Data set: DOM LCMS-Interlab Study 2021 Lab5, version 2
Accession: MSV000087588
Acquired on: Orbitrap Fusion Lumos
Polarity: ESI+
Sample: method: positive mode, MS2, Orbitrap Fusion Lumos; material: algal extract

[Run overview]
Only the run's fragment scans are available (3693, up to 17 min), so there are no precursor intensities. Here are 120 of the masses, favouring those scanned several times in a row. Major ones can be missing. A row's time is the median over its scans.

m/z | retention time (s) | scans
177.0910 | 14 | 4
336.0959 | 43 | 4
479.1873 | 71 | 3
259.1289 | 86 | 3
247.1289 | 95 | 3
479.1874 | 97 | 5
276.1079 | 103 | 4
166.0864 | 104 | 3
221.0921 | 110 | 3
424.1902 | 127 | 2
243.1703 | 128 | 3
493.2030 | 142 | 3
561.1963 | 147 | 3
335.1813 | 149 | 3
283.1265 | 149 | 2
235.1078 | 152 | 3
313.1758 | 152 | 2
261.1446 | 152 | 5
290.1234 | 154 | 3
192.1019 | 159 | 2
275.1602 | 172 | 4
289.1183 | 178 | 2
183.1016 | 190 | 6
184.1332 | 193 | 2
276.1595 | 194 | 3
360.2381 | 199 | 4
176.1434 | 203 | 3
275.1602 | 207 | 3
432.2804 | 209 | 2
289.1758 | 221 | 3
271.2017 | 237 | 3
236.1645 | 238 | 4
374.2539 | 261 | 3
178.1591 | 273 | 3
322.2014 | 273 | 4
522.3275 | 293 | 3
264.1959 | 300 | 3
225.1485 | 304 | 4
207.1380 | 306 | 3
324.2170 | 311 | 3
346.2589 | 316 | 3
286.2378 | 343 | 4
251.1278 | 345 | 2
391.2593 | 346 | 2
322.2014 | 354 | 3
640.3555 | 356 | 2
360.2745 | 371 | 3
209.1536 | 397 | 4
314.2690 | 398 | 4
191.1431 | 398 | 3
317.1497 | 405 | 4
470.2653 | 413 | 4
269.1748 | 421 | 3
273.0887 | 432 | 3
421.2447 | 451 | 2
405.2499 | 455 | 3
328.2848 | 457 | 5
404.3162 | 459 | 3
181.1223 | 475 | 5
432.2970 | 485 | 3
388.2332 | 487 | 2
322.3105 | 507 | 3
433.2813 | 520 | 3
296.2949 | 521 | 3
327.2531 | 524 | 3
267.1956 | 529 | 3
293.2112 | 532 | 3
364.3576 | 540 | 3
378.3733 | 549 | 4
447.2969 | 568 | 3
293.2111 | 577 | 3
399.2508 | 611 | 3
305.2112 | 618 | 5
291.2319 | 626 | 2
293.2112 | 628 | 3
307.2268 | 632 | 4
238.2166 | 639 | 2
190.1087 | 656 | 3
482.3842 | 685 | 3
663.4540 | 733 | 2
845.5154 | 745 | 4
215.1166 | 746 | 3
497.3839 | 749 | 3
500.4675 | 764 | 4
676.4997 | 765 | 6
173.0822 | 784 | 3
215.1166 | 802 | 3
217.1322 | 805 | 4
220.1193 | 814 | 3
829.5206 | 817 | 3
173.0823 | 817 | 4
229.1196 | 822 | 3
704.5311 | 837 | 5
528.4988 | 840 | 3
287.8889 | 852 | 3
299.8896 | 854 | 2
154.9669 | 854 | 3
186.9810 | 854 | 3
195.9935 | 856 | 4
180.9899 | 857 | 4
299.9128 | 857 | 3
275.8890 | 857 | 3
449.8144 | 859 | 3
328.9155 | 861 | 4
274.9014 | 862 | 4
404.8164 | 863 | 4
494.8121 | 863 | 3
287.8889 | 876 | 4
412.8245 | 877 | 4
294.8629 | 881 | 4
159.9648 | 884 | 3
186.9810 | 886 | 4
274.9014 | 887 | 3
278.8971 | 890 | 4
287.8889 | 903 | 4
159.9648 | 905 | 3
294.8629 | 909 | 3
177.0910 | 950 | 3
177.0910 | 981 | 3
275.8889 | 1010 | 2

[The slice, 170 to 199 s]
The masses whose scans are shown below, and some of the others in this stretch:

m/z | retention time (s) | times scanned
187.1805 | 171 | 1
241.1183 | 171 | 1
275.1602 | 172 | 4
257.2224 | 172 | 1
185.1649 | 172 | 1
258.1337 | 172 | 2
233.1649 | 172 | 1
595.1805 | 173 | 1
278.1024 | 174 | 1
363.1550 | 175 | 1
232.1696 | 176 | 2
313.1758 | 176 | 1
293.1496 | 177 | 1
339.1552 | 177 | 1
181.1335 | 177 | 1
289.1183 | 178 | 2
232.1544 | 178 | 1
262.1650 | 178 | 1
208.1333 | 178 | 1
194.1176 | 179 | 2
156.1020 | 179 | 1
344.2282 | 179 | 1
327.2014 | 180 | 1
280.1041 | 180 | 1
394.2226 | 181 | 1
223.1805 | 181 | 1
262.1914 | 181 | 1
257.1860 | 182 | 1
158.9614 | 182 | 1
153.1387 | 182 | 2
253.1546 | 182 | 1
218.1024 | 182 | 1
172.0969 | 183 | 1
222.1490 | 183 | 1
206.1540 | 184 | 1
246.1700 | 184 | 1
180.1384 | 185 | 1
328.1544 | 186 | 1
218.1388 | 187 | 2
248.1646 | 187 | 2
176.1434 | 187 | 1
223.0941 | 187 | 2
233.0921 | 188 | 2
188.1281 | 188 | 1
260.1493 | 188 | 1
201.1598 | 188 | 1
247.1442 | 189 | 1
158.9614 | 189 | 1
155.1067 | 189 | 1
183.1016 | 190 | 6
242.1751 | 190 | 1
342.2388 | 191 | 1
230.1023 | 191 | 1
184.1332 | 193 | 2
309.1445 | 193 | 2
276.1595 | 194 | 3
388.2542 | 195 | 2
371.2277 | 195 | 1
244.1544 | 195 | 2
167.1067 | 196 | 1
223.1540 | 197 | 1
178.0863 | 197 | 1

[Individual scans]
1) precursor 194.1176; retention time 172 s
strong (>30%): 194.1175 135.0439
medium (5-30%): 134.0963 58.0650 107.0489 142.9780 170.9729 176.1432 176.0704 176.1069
The ion is C11H16NO2+.
Peak assignments:
194.1175 precursor
176.1069 C11H14NO+ loss of H2O
135.0439 C8H7O2+ loss of C3H9N
134.0963 C9H12N+ loss of C2H4O2
107.0489 C7H7O+ loss of C4H9NO
58.0650 C3H8N+

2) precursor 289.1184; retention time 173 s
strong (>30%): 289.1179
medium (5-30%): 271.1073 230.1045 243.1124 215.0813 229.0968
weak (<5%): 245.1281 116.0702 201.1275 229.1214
The ion is C15H17N2O4+. May be an in-source fragment.
Peak assignments:
289.1179 precursor
271.1073 C15H15N2O3+ loss of H2O
245.1281 C14H17N2O2+ loss of CO2
243.1124 C14H15N2O2+ loss of CH2O2
230.1045 C13H14N2O2+•
229.0968 C13H13N2O2+ loss of C2H4O2
215.0813 C12H11N2O2+ loss of C3H6O2
201.1275 C14H17O+ loss of CN2O3
116.0702 C5H10NO2+

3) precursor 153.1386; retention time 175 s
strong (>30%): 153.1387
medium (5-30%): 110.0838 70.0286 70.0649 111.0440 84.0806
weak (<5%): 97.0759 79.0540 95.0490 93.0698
The ion is C9H17N2+.
Peak assignments:
153.1387 precursor
97.0759 C5H9N2+ loss of C4H8
93.0698 C7H9+ loss of C2H8N2
84.0806 C5H10N+ loss of C4H7N
79.0540 C6H7+ loss of C3H10N2
70.0649 C4H8N+ loss of C5H9N

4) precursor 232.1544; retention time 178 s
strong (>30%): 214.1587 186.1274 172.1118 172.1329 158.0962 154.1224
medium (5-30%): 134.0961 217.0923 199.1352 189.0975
The ion is C11H22NO4+. A better scan would help confirm this.

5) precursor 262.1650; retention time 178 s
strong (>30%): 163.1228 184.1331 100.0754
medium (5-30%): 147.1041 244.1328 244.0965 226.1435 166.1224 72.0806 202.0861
Best ion formula, uncertain: C12H24NO5+. The call may need more than this one scan.
Peak assignments:
226.1435 C12H20NO3+ loss of 2 H2O
184.1331 C10H18NO2+ loss of C2H6O3
166.1224 C10H16NO+

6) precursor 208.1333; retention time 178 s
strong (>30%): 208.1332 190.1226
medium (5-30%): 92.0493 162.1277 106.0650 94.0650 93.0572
The ion is C12H18NO2+.
Peak assignments:
208.1332 precursor
190.1226 C12H16NO+ loss of H2O
162.1277 C11H16N+ loss of CH2O2
106.0650 C7H8N+
94.0650 C6H8N+
92.0493 C6H6N+

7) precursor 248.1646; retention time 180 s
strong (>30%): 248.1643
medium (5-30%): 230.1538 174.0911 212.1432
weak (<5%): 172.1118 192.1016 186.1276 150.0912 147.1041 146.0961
The ion is C15H22NO2+.
Peak assignments:
248.1643 precursor
230.1538 C15H20NO+ loss of H2O
212.1432 C15H18N+ loss of 2 H2O
192.1016 C11H14NO2+ loss of C4H8
186.1276 C13H16N+ loss of C2H6O2
174.0911 C11H12NO+ loss of C4H10O
172.1118 C12H14N+ loss of C3H8O2
150.0912 C9H12NO+ loss of C6H10O
147.1041 C10H13N+•
146.0961 C10H12N+

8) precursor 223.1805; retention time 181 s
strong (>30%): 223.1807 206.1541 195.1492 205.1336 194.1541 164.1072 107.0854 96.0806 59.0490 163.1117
Ion C13H23N2O+, likely [M+H]+ of C13H22N2O; structure open.
Peak assignments:
223.1807 precursor
206.1541 C13H20NO+ loss of NH3
195.1492 C11H19N2O+ loss of C2H4
194.1541 C12H20NO+ loss of CH3N
164.1072 C10H14NO+ loss of C3H9N
163.1117 C11H15O+ loss of C2H8N2
107.0854 C8H11+
96.0806 C6H10N+
59.0490 C3H7O+

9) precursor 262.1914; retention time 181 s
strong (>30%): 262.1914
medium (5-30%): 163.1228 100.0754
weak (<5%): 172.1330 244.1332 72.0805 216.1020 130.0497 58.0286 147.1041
By mass alone: 163.1228 C10H15N2+, 100.0754 C5H10NO+, 72.0805 C4H10N+, 58.0286 C2H4NO+. Candidate ion formulas, none certain: C15H24N3O+, score 0.33.

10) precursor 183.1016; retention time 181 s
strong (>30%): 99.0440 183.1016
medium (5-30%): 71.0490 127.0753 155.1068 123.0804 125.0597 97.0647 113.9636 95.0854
The ion is C10H15O3+. May be an in-source fragment.
Peak assignments:
183.1016 precursor
155.1068 C9H15O2+ loss of CO
127.0753 C7H11O2+ loss of C3H4O
125.0597 C7H9O2+ loss of C3H6O
123.0804 C8H11O+ loss of C2H4O2
99.0440 C5H7O2+ loss of C5H8O
97.0647 C6H9O+ loss of C4H6O2
95.0854 C7H11+ loss of C3H4O3
71.0490 C4H7O+

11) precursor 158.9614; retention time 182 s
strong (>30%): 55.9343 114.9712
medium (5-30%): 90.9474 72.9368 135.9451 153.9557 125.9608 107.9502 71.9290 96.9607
Reads as salt cluster ion.

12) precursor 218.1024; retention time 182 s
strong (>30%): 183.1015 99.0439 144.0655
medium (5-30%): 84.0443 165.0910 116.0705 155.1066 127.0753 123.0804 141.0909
Ion C9H16NO5+, likely [M+H]+ of C9H15NO5; structure open.
Chance of each structure for C9H15NO5 [M+H]+:
dimethyl (2S)-2-acetamidopentanedioate, COC(=O)CCC(NC(C)=O)C(=O)OC (45%)
2-(butanoylamino)pentanedioic acid, CCCC(=O)NC(CCC(=O)O)C(=O)O (16%)
something else (39%)
Peak assignments:
144.0655 C6H10NO3+ loss of C3H6O2
141.0909 C8H13O2+ loss of CH3NO3
127.0753 C7H11O2+ loss of C2H5NO3
123.0804 C8H11O+ loss of CH5NO4
116.0705 C5H10NO2+
99.0439 C5H7O2+
84.0443 C4H6NO+

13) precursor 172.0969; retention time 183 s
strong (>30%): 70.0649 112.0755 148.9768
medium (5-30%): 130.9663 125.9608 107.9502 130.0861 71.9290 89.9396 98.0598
Ion C8H14NO3+, likely [M+H]+ of C8H13NO3; structure open.
Peak assignments:
130.0861 C6H12NO2+ loss of C2H2O
112.0755 C6H10NO+ loss of C2H4O2
98.0598 C5H8NO+ loss of C3H6O2
70.0649 C4H8N+

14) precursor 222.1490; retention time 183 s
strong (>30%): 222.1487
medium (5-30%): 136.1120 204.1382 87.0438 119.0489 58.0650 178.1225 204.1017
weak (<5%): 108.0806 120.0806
Best ion formula, uncertain: C13H20NO2+.
Peak assignments:
222.1487 precursor
204.1382 C13H18NO+ loss of H2O
178.1225 C11H16NO+ loss of C2H4O
136.1120 C9H14N+ loss of C4H6O2
120.0806 C8H10N+
119.0489 C8H7O+
108.0806 C7H10N+
87.0438 C4H7O2+
58.0650 C3H8N+

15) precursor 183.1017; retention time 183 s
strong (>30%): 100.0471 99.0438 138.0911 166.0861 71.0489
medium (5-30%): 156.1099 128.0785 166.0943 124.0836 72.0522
The ion is C10H15O3+. May be an in-source fragment. Much of the strong signal is not assigned to this ion.

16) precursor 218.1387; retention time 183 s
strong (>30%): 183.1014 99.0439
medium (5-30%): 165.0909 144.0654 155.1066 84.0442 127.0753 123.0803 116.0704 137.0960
The ion is C10H20NO4+.
Peak assignments:
183.1014 C10H15O3+ loss of H2O + NH3
165.0909 C10H13O2+ loss of 2 H2O + NH3
155.1066 C9H15O2+ loss of CH5NO2
137.0960 C9H13O+
127.0753 C7H11O2+ loss of C3H9NO2
123.0803 C8H11O+
99.0439 C5H7O2+

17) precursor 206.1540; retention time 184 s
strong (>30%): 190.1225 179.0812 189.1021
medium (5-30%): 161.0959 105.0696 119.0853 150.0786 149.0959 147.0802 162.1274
Elutes with scan 8, and together they fit one molecule, C13H22N2O, as [M+H]+ there and [M+H-NH3]+ here. So this ion is probably C13H20NO+.
Peak assignments:
190.1225 C12H16NO+ loss of CH4
162.1274 C11H16N+ loss of C2H4O
161.0959 C11H13O+ loss of C2H7N
149.0959 C10H13O+ loss of C3H7N
147.0802 C10H11O+ loss of C3H9N
119.0853 C9H11+ loss of C4H9NO
105.0696 C8H9+

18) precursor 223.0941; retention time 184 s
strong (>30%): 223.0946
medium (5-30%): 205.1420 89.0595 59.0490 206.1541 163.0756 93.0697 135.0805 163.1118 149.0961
By mass alone: 93.0697 C7H9+, 89.0595 C4H9O2+, 59.0490 C3H7O+. Possible markers: 89.0595 (polyethylene glycol unit).

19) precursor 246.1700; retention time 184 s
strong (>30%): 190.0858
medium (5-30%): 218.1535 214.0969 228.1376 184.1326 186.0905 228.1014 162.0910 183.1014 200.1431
Best ion formula, uncertain: C12H24NO4+. A better scan would help confirm this.

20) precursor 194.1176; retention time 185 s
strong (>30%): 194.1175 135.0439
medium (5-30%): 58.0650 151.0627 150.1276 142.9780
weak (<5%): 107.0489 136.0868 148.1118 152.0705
Ion C11H16NO2+, likely [M+H]+ of C11H15NO2; structure open.
Peak assignments:
194.1175 precursor
152.0705 C8H10NO2+ loss of C3H6
151.0627 C8H9NO2+•
150.1276 C10H16N+ loss of CO2
148.1118 C10H14N+ loss of CH2O2
135.0439 C8H7O2+ loss of C3H9N
107.0489 C7H7O+ loss of C4H9NO
58.0650 C3H8N+

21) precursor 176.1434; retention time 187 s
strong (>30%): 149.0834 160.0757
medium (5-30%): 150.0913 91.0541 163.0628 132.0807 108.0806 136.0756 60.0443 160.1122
Best ion formula, uncertain: C12H18N+. The call may need more than this one scan. Much of the strong signal is not assigned to this ion.

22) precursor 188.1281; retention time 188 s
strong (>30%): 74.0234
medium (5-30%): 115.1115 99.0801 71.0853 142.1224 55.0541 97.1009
Tentatively 2-amino-4-oxononanoic acid, CCCCCC(=O)CC(N)C(=O)O (C9H17NO3, [M+H]+).
Chance of each structure for C9H17NO3 [M+H]+:
2-amino-4-oxononanoic acid, CCCCCC(=O)CC(N)C(=O)O (70%)
something else (30%)
Peak assignments:
142.1224 C8H16NO+ loss of CH2O2
115.1115 C7H15O+ loss of C2H3NO2
99.0801 C6H11O+ loss of C3H7NO2
97.1009 C7H13+ loss of C2H5NO3
74.0234 C2H4NO2+
71.0853 C5H11+
55.0541 C4H7+

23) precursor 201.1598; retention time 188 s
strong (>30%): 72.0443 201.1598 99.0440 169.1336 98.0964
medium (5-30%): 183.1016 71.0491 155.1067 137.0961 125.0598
Best ion formula, uncertain: C10H21N2O2+.
Peak assignments:
201.1598 precursor
169.1336 C9H17N2O+ loss of CH4O
155.1067 C9H15O2+ loss of CH6N2
137.0961 C9H13O+
99.0440 C5H7O2+
98.0964 C6H12N+
72.0443 C3H6NO+
71.0491 C4H7O+

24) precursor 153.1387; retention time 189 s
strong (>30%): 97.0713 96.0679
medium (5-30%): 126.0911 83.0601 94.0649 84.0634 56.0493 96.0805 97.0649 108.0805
Best ion formula, uncertain: C9H17N2+. Much of the strong signal is not assigned to this ion.

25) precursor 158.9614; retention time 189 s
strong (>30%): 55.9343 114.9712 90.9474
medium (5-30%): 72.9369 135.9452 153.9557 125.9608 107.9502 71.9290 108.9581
Reads as salt cluster ion.

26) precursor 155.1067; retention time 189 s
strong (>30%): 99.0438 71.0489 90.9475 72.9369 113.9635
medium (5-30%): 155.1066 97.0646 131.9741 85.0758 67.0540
Ion C9H15O2+, likely [M+H]+ of C9H14O2; structure open.
Peak assignments:
155.1066 precursor
99.0438 C5H7O2+ loss of C4H8
97.0646 C6H9O+ loss of C3H6O
71.0489 C4H7O+ loss of C5H8O
67.0540 C5H7+ loss of C4H8O2

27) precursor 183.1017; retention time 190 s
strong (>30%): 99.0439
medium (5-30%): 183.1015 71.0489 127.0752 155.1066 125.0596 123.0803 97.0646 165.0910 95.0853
The ion is C10H15O3+. May be an in-source fragment.
Peak assignments:
183.1015 precursor
165.0910 C10H13O2+ loss of H2O
155.1066 C9H15O2+ loss of CO
127.0752 C7H11O2+ loss of C3H4O
125.0596 C7H9O2+ loss of C3H6O
123.0803 C8H11O+ loss of C2H4O2
99.0439 C5H7O2+ loss of C5H8O
97.0646 C6H9O+ loss of C4H6O2
95.0853 C7H11+ loss of C3H4O3
71.0489 C4H7O+

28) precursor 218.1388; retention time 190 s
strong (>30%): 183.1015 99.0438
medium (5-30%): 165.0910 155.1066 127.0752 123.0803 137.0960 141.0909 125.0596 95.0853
Ion C10H20NO4+, likely [M+NH4]+ of C10H16O4; structure open.
Chance of each structure for C10H16O4 [M+NH4]+:
6,9-dioxo-decanoic acid, CC(=O)CCC(=O)CCCCC(=O)O (44%)
something else (56%)
Peak assignments:
183.1015 C10H15O3+ loss of H2O + NH3
165.0910 C10H13O2+ loss of 2 H2O + NH3
155.1066 C9H15O2+ loss of CH5NO2
141.0909 C8H13O2+ loss of C2H7NO2
137.0960 C9H13O+
127.0752 C7H11O2+ loss of C3H9NO2
125.0596 C7H9O2+
123.0803 C8H11O+
99.0438 C5H7O2+
95.0853 C7H11+

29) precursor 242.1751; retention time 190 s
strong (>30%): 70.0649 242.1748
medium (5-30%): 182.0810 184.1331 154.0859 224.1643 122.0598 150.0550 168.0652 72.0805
Ion C13H24NO3+, likely [M+H]+ of C13H23NO3; structure open.
Peak assignments:
242.1748 precursor
224.1643 C13H22NO2+ loss of H2O
184.1331 C10H18NO2+ loss of C3H6O
154.0859 C8H12NO2+ loss of C5H12O
122.0598 C7H8NO+
72.0805 C4H10N+
70.0649 C4H8N+

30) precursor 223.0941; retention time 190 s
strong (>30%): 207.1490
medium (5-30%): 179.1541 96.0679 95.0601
Comes out with scan 28, and the two masses fit one molecule, C10H16O4, as [M+NH4]+ there and [M+Na]+ here. The ion is then C10H16NaO4+.

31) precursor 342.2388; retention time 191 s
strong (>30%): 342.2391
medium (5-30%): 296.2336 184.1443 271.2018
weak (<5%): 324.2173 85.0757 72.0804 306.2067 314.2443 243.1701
Ion C17H32N3O4+, likely [M+H]+ of C17H31N3O4; structure open.
Peak assignments:
342.2391 precursor
271.2018 C14H27N2O3+ loss of C3H5NO
243.1701 C12H23N2O3+ loss of C5H9NO
184.1443 C9H18N3O+
85.0757 C4H9N2+
72.0804 C4H10N+

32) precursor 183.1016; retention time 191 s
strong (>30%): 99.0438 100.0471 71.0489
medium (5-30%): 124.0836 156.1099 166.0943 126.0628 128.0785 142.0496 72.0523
Appears at about the same time as scan 28, and together they fit one molecule, C10H16O4, as [M+NH4]+ there and [M+H-H2O]+ here. That would make the ion C10H15O3+.

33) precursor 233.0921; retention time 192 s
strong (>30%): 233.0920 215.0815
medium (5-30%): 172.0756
Ion C12H13N2O3+, likely [M+H]+ of C12H12N2O3; structure open.
Chance of each structure for C12H12N2O3 [M+H]+:
nalidixic acid, CCn1cc(C(=O)O)c(=O)c2ccc(C)nc21 (25%)
COc1ccc2nc3n(c(=O)c2c1)CCC3O (7%)
something else (68%)
Peak assignments:
233.0920 precursor
215.0815 C12H11N2O2+ loss of H2O
172.0756 C11H10NO+ loss of CH3NO2

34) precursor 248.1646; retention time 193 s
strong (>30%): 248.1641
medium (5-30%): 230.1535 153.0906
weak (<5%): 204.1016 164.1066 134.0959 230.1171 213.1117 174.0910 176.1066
Ion C15H22NO2+, likely [M+H]+ of C15H21NO2; structure open.
Peak assignments:
248.1641 precursor
230.1535 C15H20NO+ loss of H2O
204.1016 C12H14NO2+ loss of C3H8
176.1066 C11H14NO+ loss of C4H8O
174.0910 C11H12NO+ loss of C4H10O
164.1066 C10H14NO+ loss of C5H8O
153.0906 C9H13O2+ loss of C6H9N
134.0959 C9H12N+

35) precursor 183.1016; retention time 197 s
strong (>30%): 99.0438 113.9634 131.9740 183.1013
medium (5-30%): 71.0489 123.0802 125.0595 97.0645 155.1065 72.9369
Appears at about the same time as scan 28, and the two masses fit one molecule, C10H16O4, as [M+NH4]+ there and [M+H-H2O]+ here. That would make the ion C10H15O3+.
Peak assignments:
183.1013 precursor
155.1065 C9H15O2+ loss of CO
125.0595 C7H9O2+ loss of C3H6O
123.0802 C8H11O+ loss of C2H4O2
99.0438 C5H7O2+ loss of C5H8O
97.0645 C6H9O+ loss of C4H6O2
71.0489 C4H7O+

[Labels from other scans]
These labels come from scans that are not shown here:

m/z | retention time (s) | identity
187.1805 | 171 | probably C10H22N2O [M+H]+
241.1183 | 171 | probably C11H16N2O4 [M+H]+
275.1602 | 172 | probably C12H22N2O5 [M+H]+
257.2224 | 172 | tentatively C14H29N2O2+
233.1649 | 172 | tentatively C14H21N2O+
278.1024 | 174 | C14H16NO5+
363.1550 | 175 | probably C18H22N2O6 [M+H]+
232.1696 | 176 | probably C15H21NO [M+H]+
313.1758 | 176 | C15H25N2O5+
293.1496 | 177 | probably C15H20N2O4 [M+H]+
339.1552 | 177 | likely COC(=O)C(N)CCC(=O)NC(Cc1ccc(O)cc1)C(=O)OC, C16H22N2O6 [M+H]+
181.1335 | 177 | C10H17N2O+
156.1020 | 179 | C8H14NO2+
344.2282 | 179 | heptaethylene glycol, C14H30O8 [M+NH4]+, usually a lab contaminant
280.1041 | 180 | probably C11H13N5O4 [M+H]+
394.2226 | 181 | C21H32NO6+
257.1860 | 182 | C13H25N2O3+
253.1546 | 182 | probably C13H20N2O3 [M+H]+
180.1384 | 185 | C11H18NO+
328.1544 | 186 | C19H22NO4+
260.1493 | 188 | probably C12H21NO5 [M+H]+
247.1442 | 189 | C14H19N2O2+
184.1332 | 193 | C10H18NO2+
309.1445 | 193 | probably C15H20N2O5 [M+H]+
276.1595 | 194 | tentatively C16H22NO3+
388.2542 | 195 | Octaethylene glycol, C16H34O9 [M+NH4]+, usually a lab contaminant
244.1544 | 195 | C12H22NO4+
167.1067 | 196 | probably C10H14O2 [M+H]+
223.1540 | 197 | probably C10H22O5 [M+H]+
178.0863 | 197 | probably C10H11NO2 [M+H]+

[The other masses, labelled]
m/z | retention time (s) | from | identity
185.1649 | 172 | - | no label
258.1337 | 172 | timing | probably [M+H-NH3]+ of the molecule that gives 275.1602 (C12H22N2O5)
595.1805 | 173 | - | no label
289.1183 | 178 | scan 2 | C15H17N2O4+
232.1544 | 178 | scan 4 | probably C11H22NO4+
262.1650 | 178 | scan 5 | tentatively C12H24NO5+
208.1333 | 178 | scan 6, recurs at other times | C12H18NO2+ (perhaps background, or a peak's tail)
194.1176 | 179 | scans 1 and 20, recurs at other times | probably C11H15NO2 [M+H]+ (perhaps background, or a peak's tail)
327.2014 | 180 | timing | probably [M+H]+ of the molecule that gives 344.2282 (heptaethylene glycol), usually a lab contaminant
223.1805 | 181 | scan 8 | probably C13H22N2O [M+H]+
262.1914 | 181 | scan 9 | no label
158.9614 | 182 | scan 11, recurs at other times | probably a salt cluster ion (perhaps background, or a peak's tail)
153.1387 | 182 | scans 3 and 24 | C9H17N2+
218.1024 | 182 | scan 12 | probably C9H15NO5 [M+H]+
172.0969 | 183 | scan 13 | probably C8H13NO3 [M+H]+
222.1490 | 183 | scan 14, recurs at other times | tentatively C13H20NO2+ (perhaps background, or a peak's tail)
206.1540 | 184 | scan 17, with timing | probably [M+H-NH3]+ of the molecule that gives 223.1805 (C13H22N2O)
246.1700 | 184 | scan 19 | tentatively C12H24NO4+
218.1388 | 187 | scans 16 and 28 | probably C10H16O4 [M+NH4]+
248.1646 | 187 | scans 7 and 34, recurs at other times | probably C15H21NO2 [M+H]+ (perhaps background, or a peak's tail)
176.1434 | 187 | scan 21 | tentatively C12H18N+ (the spectrum may be mixed)
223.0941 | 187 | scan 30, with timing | probably [M+Na]+ of the molecule that gives 218.1388 (C10H16O4)
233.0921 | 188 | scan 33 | probably C12H12N2O3 [M+H]+
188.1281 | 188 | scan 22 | tentatively 2-amino-4-oxononanoic acid, C9H17NO3 [M+H]+
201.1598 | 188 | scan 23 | tentatively C10H21N2O2+
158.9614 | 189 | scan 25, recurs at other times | probably a salt cluster ion (perhaps background, or a peak's tail)
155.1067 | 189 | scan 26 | probably C9H14O2 [M+H]+
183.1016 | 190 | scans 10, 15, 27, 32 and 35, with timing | probably [M+H-H2O]+ of the molecule that gives 218.1388 (C10H16O4)
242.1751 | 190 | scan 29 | probably C13H23NO3 [M+H]+
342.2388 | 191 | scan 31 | probably C17H31N3O4 [M+H]+
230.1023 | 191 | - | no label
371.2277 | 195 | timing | probably [M+H]+ of the molecule that gives 388.2542 (Octaethylene glycol), usually a lab contaminant

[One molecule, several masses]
- At 172 s, 2 masses probably come from one molecule, C12H22N2O5: 275.1602 [M+H]+ and 258.1337 [M+H-NH3]+.
- At 179 s, 2 masses probably come from one molecule, heptaethylene glycol (C14H30O8), usually a lab contaminant: 344.2282 [M+NH4]+ and 327.2014 [M+H]+.
- At 181 s, 2 masses probably come from one molecule, C13H22N2O: 223.1805 [M+H]+ and 206.1540 [M+H-NH3]+.
- At 187 s, 3 masses probably come from one molecule, C10H16O4: 218.1388 [M+NH4]+, 223.0941 [M+Na]+ and 183.1016 [M+H-H2O]+.
- At 195 s, 2 masses probably come from one molecule, Octaethylene glycol (C16H34O9), usually a lab contaminant: 388.2542 [M+NH4]+ and 371.2277 [M+H]+.